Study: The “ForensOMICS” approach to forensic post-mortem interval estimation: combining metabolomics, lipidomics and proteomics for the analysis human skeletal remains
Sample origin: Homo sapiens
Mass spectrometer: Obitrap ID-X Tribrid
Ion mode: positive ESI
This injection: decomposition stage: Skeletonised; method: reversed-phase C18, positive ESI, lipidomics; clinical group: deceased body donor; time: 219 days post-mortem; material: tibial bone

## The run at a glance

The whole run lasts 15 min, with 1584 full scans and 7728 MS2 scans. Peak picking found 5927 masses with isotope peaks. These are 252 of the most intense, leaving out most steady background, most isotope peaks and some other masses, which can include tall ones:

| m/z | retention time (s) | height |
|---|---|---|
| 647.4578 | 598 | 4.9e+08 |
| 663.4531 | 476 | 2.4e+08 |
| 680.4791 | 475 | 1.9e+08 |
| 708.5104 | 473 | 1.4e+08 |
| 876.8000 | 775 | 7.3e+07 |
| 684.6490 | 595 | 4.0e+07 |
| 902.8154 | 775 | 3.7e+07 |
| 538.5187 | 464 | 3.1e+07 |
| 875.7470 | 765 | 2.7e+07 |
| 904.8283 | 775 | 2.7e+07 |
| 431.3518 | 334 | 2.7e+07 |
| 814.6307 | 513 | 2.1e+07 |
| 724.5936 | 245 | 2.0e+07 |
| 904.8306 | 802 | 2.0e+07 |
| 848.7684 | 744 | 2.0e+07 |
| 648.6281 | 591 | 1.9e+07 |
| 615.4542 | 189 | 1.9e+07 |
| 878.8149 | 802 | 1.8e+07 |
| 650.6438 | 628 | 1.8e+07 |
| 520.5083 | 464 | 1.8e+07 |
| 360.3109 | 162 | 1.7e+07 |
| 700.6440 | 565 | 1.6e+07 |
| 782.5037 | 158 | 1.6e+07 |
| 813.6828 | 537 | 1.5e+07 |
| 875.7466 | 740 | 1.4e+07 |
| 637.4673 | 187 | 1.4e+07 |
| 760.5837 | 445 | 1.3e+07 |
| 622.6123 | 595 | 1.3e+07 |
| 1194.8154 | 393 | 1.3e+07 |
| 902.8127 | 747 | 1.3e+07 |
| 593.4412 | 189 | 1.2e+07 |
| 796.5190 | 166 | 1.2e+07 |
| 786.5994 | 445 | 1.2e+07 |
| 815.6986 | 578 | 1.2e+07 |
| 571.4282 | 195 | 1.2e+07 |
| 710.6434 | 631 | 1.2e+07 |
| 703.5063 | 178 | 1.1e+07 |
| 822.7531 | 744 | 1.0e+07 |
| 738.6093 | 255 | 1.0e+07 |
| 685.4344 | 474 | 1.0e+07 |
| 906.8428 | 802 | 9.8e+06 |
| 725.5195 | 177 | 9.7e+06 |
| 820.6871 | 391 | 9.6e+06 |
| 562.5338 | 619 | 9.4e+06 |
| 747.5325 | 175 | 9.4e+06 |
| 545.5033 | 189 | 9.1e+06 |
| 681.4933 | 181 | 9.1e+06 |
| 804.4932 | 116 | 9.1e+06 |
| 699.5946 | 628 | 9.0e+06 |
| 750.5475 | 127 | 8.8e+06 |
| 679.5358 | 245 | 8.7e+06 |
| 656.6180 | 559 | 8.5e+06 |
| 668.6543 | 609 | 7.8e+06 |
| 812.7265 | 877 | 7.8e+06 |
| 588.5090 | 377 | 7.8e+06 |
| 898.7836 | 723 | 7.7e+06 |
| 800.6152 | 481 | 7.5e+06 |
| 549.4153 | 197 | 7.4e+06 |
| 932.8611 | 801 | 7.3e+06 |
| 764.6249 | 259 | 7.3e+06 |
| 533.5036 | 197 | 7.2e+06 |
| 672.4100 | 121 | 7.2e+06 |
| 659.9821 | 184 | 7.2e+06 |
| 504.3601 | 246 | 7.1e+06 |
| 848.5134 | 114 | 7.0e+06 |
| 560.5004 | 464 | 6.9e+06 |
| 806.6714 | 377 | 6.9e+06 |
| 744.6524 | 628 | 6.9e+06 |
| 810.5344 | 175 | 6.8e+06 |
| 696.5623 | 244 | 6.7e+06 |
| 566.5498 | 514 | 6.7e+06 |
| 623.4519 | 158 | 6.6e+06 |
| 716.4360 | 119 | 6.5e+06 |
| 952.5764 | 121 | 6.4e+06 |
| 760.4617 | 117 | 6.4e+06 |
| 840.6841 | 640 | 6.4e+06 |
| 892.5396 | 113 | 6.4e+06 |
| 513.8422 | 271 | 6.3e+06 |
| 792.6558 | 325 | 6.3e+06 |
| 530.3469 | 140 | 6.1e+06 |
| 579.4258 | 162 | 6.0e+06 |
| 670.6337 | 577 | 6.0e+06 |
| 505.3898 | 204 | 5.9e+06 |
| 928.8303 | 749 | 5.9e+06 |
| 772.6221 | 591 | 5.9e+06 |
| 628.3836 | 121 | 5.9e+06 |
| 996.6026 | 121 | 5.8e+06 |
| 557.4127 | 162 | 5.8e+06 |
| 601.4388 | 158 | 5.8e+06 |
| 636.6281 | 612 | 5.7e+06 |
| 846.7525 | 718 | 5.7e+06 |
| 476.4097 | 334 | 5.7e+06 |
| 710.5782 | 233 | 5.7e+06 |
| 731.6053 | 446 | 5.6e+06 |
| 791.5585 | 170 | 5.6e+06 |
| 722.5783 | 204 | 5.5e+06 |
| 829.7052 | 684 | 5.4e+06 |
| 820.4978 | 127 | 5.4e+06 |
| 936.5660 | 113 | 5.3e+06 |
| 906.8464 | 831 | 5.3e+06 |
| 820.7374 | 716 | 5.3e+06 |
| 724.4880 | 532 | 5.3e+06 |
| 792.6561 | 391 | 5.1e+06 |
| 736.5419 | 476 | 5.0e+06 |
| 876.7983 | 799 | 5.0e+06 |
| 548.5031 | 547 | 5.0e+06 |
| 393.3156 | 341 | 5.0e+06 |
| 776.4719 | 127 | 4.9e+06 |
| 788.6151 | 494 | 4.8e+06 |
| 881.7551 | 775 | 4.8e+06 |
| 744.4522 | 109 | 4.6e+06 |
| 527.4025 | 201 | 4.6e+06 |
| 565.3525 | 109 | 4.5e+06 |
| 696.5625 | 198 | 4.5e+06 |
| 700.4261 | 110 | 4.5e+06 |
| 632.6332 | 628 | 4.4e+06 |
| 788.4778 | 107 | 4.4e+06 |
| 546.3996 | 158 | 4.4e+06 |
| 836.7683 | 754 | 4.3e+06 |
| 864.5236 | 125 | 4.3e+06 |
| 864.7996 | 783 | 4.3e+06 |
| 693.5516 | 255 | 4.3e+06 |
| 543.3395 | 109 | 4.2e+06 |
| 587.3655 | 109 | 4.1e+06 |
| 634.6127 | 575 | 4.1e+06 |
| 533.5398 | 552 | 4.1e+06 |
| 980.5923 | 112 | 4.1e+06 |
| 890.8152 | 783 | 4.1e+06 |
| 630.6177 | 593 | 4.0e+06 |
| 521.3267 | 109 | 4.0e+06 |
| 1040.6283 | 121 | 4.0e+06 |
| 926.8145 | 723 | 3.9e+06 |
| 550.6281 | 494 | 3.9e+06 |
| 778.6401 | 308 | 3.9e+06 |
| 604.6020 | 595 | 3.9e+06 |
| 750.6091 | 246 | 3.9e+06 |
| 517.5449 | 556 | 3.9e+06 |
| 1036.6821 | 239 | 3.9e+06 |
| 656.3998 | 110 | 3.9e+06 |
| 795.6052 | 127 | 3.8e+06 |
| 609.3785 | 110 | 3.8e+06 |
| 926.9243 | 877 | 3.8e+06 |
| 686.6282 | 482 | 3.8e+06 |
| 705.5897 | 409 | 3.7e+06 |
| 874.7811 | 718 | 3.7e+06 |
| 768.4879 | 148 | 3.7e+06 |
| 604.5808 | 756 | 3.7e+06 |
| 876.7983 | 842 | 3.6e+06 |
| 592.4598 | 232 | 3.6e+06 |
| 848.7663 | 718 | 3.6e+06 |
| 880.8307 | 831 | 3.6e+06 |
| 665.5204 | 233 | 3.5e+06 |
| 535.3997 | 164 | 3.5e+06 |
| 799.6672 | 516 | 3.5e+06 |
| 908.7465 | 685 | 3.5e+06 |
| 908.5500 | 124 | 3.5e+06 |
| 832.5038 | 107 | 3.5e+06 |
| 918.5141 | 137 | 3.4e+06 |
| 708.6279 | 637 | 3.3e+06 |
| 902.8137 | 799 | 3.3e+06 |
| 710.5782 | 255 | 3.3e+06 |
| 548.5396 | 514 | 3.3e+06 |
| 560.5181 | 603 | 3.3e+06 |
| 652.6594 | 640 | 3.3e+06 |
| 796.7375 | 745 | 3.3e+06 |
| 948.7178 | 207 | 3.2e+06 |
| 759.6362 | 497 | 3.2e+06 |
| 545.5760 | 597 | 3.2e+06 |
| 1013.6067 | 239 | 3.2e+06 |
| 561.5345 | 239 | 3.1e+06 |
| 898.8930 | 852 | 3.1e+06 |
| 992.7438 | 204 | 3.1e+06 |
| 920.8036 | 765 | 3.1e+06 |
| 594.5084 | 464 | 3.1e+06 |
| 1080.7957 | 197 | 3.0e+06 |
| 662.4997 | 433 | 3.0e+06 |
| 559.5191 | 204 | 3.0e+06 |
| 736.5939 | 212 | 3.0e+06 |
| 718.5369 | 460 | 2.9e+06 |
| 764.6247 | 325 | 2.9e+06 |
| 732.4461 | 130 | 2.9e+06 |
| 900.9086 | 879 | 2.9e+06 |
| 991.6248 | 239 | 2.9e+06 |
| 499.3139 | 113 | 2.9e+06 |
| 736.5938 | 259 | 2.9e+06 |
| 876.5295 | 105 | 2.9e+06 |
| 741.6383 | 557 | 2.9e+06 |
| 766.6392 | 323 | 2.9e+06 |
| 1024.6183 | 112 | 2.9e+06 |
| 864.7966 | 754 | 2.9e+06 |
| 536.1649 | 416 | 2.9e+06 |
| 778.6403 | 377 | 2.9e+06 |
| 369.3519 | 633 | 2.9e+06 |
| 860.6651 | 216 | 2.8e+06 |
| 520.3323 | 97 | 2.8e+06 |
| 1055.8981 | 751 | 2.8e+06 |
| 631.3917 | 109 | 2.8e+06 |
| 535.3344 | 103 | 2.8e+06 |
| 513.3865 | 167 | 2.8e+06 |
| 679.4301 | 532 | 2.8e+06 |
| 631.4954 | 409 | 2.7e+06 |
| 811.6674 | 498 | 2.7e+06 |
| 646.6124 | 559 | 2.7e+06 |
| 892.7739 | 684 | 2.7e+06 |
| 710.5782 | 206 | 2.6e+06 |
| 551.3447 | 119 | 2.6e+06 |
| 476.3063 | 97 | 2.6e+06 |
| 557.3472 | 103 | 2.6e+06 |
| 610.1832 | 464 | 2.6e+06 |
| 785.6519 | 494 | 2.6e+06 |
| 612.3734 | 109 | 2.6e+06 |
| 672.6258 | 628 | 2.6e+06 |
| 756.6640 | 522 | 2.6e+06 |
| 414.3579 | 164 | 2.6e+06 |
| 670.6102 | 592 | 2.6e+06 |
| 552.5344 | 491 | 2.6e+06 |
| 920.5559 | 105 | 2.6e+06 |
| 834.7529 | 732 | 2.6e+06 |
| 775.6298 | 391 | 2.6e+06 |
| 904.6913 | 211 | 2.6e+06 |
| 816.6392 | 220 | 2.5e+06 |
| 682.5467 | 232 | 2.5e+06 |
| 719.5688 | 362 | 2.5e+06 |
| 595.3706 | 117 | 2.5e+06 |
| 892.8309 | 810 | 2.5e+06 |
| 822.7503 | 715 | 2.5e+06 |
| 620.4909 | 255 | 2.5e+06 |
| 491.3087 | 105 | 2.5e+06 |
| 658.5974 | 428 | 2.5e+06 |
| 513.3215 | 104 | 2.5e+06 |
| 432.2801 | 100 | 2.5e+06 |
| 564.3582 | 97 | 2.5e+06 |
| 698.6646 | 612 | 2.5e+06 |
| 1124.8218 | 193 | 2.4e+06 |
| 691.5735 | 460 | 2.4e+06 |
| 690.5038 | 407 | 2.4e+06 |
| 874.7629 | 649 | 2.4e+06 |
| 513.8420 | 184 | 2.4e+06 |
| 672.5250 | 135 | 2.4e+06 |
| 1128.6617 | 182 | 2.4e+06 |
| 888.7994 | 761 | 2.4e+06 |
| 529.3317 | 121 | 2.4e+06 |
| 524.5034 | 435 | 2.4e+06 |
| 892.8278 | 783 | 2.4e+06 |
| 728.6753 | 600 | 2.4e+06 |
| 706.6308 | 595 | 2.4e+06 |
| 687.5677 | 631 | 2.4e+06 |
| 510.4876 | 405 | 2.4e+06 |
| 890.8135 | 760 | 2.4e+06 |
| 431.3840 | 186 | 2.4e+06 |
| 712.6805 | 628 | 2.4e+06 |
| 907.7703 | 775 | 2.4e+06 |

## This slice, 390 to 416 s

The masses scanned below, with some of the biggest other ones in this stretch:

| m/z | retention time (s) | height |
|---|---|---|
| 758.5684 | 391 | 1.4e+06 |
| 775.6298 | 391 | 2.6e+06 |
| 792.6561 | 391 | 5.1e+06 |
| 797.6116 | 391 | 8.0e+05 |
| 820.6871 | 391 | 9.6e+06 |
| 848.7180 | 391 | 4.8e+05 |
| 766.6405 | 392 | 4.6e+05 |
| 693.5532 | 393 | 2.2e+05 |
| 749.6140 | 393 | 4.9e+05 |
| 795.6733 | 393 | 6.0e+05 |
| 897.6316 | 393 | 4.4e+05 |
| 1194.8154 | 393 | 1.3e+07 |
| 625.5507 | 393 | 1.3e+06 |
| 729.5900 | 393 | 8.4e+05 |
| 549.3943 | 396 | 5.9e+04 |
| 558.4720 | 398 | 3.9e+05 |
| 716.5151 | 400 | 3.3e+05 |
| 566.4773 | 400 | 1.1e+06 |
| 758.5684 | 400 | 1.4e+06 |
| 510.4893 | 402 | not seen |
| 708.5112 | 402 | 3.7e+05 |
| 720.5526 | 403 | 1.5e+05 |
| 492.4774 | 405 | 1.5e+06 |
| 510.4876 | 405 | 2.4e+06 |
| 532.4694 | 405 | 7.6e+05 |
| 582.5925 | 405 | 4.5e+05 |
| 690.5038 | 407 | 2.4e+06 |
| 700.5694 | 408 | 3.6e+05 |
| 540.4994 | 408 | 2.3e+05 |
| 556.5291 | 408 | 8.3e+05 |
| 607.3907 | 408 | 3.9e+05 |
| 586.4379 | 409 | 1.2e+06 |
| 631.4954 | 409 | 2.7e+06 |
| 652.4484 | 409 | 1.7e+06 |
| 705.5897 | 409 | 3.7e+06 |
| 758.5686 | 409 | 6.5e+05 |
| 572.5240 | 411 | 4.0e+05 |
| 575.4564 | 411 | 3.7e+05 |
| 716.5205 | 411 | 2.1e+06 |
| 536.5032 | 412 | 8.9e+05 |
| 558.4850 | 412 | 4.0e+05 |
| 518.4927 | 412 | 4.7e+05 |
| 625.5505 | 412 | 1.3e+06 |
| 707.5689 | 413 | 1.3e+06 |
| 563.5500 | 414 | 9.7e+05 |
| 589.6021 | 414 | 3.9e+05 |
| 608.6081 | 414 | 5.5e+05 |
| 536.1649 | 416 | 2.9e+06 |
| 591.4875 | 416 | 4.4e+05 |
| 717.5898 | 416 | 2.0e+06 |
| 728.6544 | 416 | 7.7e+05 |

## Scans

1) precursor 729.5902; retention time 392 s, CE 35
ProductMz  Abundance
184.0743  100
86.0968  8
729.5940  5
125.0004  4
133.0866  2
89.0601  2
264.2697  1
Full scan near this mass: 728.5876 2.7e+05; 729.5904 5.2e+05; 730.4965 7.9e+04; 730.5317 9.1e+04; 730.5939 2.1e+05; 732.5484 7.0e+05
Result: [M+H]+ of SM 36:2;O2, C41H81N2O6P. (p = 1.00)

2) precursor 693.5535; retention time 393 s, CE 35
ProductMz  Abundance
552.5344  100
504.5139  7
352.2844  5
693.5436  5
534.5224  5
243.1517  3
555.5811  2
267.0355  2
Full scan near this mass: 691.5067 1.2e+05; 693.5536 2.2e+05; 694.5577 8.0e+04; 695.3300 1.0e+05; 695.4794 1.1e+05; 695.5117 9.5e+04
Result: Precursor loses C2H8NO4P to 552.5344. Likely the lipid PE-Cer 35:0;O3 (C37H77N2O7P, [M+H]+). (p = 0.78)

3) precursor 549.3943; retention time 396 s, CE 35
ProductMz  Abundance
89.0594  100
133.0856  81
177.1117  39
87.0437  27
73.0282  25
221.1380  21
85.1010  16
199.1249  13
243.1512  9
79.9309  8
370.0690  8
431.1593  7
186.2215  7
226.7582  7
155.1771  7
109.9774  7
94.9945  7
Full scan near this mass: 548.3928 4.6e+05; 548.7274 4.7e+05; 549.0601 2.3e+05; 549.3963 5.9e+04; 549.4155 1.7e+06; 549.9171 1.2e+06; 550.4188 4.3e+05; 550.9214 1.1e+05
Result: By mass alone: 89.0594 C4H9O2+, 87.0437 C4H7O2+, 85.1010 C6H13+, 73.0282 C3H5O2+. Often a marker: 89.0594 (polyethylene glycol unit); isomers are possible. No confident formula. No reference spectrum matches. The spectrum may be mixed.

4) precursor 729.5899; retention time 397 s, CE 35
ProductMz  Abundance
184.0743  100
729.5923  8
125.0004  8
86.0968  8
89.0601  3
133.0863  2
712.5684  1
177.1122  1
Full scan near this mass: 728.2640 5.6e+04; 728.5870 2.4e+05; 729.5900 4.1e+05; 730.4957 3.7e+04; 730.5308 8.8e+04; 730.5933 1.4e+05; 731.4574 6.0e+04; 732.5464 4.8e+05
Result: [M+H]+ of SM 36:2;O2, C41H81N2O6P. (p = 0.99)

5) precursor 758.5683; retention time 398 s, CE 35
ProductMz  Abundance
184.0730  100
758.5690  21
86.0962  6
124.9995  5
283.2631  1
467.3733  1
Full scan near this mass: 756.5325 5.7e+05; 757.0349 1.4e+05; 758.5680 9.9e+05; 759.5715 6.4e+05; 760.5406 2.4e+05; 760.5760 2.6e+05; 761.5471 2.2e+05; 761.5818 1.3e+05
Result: Level 3: PC 34:2 | C42H80NO8P | [M+H]+.

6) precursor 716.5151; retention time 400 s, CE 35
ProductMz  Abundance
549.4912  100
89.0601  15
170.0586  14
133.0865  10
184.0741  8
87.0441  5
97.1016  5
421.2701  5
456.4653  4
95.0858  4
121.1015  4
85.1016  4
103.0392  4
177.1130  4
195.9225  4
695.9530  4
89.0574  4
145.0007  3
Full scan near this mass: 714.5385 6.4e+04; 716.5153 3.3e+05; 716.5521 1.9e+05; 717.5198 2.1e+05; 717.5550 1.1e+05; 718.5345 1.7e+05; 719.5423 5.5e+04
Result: Best ion formula, uncertain: C35H74NO13+. This spectrum alone may not be enough to confirm it.

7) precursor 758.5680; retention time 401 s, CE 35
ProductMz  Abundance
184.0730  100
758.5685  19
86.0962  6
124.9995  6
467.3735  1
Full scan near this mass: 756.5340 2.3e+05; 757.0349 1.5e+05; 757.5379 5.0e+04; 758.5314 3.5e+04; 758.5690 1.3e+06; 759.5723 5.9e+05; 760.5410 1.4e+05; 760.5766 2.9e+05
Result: [M+H]+ of PC 34:2, C42H80NO8P. (p = 0.99)

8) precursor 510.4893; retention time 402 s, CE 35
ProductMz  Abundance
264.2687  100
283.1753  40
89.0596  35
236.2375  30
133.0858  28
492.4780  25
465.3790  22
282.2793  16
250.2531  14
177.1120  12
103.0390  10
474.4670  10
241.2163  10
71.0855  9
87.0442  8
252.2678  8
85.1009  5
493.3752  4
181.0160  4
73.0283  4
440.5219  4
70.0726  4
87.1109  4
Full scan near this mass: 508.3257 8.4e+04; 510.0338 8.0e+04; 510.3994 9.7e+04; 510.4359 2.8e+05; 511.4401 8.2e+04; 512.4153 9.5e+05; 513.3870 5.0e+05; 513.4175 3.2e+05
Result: The fragments point to ceramide: Cer 18:1;O2/14:0, C32H63NO3, [M+H]+. Double-bond positions are not determined.

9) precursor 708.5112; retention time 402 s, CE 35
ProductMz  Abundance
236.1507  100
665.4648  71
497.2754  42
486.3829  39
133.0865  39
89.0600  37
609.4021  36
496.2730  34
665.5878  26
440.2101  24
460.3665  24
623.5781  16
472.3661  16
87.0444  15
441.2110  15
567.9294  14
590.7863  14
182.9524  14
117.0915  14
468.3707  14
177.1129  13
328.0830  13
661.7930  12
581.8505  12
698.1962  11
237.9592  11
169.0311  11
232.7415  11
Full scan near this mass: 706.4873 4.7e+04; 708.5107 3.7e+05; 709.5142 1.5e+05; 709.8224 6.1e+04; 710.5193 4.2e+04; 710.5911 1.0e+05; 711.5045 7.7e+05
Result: By mass alone: 89.0600 C4H9O2+, 87.0444 C4H7O2+. Often a marker: 89.0600 (polyethylene glycol unit); isomers are possible. No confident formula. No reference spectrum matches.

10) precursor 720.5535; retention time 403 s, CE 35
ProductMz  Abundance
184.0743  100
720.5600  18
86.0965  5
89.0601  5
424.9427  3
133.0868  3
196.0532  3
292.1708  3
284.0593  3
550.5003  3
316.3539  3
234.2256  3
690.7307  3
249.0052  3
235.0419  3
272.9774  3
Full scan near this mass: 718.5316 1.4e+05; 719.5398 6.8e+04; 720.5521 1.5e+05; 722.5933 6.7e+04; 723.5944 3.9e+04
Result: Composition C39H79NO8P+; not identified further. (p = 0.99)

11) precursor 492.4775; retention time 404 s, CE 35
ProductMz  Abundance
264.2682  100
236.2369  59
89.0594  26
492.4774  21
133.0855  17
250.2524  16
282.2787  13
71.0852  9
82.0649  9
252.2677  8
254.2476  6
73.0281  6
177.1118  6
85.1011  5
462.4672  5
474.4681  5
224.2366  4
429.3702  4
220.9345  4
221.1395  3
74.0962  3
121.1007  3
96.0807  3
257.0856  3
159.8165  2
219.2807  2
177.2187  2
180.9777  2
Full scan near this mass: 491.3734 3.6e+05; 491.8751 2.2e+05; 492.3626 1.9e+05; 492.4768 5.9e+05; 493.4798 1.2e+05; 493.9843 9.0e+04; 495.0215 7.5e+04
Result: Composition C32H62NO2+; not identified further. (p = 1.00) Class: Sphingolipids.

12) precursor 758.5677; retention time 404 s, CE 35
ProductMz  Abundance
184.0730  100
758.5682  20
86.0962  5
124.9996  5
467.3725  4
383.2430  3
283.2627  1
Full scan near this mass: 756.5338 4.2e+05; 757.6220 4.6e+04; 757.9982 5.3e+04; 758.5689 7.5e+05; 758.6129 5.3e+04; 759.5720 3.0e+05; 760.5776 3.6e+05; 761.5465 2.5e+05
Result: [M+H]+ of PC 34:2, C42H80NO8P (rule-based lipid annotation).

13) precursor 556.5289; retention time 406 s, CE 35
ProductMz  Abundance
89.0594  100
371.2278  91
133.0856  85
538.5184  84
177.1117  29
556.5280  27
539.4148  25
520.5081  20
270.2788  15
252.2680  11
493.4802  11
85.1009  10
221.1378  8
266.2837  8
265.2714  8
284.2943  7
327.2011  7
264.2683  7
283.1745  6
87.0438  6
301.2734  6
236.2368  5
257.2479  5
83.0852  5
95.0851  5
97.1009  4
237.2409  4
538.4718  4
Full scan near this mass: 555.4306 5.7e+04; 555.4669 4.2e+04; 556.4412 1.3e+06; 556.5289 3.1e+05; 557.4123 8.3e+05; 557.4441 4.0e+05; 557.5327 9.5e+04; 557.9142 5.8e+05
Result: Likely formula C34H69NO4 ([M+H]+, ion C34H70NO4+). (p = 0.93)

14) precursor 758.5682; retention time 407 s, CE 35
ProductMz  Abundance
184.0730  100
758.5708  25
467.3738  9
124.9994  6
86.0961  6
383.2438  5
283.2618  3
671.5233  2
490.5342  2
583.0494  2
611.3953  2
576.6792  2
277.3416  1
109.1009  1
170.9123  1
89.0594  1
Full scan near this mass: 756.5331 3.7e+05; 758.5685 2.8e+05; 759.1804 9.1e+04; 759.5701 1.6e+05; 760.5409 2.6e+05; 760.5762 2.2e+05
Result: Fragments are those of a phosphatidylcholine. Mass fits PC 34:2, C42H80NO8P, as [M+H]+.

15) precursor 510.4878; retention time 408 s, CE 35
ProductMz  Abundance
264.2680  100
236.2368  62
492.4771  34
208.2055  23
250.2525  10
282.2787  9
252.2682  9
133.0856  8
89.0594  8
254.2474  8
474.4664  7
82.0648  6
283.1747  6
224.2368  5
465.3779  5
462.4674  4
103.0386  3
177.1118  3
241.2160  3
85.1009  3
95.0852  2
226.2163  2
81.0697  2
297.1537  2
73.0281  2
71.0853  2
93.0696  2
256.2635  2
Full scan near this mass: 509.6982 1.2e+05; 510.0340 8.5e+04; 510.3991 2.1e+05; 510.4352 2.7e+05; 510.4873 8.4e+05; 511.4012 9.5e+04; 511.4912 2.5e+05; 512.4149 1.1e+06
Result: [M+H]+ of Cer 32:1;O2, C32H63NO3 (rule-based lipid annotation).

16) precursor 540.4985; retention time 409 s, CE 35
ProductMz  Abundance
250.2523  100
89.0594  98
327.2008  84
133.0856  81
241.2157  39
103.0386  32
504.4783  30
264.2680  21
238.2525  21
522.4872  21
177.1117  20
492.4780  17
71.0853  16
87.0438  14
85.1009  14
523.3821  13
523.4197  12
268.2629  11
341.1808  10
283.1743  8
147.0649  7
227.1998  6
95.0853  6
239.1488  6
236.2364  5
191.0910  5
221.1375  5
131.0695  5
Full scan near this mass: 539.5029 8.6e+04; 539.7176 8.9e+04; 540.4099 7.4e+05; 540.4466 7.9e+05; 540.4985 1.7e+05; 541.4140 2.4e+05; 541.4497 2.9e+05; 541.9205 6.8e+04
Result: Best ion formula, uncertain: C33H66NO4+. (p = 0.80) The spectrum may be mixed.

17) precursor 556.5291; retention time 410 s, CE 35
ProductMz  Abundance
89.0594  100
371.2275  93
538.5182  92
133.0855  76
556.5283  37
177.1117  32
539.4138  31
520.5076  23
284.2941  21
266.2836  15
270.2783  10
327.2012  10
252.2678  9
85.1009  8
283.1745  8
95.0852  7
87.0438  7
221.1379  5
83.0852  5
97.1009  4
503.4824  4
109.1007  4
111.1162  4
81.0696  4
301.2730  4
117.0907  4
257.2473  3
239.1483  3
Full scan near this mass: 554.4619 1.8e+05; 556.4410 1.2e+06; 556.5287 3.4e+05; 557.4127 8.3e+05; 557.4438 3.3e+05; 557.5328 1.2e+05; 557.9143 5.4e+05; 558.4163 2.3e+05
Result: Likely formula C34H69NO4 ([M+H]+, ion C34H70NO4+). (p = 0.93)

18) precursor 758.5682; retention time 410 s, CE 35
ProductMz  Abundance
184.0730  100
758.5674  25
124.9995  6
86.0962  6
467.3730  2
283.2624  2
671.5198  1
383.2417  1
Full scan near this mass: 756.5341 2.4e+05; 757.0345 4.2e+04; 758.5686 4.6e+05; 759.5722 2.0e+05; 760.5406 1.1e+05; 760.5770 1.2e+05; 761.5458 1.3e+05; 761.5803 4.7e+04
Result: PC 34:2, C42H80NO8P, [M+H]+; phosphatidylcholine by its class-specific fragments.

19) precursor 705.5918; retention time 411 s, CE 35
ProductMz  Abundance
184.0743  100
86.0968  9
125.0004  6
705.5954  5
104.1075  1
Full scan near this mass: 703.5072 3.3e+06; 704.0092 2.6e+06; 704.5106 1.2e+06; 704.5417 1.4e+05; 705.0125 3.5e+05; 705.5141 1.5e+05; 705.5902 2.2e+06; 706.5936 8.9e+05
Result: Composition C39H82N2O6P+; not identified further. (p = 1.00)

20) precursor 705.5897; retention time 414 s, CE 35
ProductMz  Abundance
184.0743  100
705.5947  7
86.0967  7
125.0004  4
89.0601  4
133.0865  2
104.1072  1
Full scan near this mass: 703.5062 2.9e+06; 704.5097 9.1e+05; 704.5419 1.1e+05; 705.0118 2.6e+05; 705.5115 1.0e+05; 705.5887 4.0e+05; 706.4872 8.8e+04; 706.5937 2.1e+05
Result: Composition C39H82N2O6P+; not identified further. (p = 1.00)

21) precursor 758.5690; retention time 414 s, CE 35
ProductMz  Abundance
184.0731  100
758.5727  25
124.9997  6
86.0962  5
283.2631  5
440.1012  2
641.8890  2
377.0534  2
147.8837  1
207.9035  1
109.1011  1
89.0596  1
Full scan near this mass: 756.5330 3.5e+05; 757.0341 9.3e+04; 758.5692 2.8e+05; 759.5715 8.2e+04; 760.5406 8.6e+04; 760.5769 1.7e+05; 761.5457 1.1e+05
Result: phosphatidylcholine; PC 34:2; C42H80NO8P; [M+H]+.

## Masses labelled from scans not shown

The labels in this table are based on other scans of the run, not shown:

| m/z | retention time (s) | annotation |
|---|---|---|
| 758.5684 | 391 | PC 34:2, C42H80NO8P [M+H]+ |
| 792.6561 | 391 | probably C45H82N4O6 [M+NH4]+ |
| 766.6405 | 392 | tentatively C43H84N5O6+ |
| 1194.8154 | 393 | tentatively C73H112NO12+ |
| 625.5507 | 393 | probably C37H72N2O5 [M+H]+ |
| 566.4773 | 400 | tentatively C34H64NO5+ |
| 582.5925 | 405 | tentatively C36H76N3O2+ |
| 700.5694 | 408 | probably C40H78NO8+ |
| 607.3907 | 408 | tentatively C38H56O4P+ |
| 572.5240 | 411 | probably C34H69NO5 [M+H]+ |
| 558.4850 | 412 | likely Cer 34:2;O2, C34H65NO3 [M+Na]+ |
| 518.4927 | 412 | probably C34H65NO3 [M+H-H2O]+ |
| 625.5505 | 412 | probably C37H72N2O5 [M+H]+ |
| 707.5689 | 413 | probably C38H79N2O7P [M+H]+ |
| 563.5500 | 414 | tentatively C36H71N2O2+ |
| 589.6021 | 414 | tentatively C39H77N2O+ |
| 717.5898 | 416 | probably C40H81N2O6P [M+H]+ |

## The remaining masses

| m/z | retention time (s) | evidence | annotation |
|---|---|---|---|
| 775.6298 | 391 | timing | probably [M+H]+ of the molecule that gives 792.6561 (C45H82N4O6) |
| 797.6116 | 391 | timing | probably [M+Na]+ of the molecule that gives 792.6561 (C45H82N4O6) |
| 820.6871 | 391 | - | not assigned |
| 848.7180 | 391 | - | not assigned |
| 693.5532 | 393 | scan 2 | likely PE-Cer 35:0;O3, C37H77N2O7P [M+H]+ |
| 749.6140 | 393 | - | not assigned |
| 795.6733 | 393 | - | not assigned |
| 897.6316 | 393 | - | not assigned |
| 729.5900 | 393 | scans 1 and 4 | SM 36:2;O2, C41H81N2O6P [M+H]+ |
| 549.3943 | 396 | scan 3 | not assigned |
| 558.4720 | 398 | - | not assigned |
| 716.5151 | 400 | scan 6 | tentatively C35H74NO13+ |
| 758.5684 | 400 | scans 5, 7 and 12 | PC 34:2, C42H80NO8P [M+H]+ |
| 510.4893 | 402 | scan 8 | Cer 18:1;O2/14:0, C32H63NO3 [M+H]+ (not in the survey scan, so doubtful) |
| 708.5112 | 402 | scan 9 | not assigned |
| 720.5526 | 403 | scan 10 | C39H79NO8P+ |
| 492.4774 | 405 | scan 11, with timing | probably [M+H-H2O]+ of the molecule that gives 510.4876 (Cer 32:1;O2) |
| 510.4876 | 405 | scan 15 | Cer 32:1;O2, C32H63NO3 [M+H]+ |
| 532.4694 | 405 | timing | probably [M+Na]+ of the molecule that gives 510.4876 (Cer 32:1;O2) |
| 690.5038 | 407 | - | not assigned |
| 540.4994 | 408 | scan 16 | tentatively C33H66NO4+ (the spectrum may be mixed) |
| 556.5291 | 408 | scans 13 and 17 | probably C34H69NO4 [M+H]+ |
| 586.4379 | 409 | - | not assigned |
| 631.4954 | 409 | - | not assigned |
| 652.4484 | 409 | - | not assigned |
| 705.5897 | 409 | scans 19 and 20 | C39H82N2O6P+ |
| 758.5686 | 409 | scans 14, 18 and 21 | PC 34:2, C42H80NO8P [M+H]+ |
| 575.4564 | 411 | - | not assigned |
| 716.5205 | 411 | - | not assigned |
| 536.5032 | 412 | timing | probably [M+H]+ of the molecule that gives 558.4850 (likely Cer 34:2;O2) |
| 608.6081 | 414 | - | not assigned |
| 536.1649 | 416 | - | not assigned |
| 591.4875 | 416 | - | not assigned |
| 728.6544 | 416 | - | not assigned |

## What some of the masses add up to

- At 391 s, 3 masses probably come from one molecule, C45H82N4O6: 792.6561 [M+NH4]+, 775.6298 [M+H]+ and 797.6116 [M+Na]+.
- At 405 s, 3 masses probably come from one molecule, Cer 32:1;O2 (C32H63NO3): 510.4876 [M+H]+, 532.4694 [M+Na]+ and 492.4774 [M+H-H2O]+.
- At 412 s, 2 masses probably come from one molecule, likely Cer 34:2;O2 (C34H65NO3): 558.4850 [M+Na]+ and 536.5032 [M+H]+.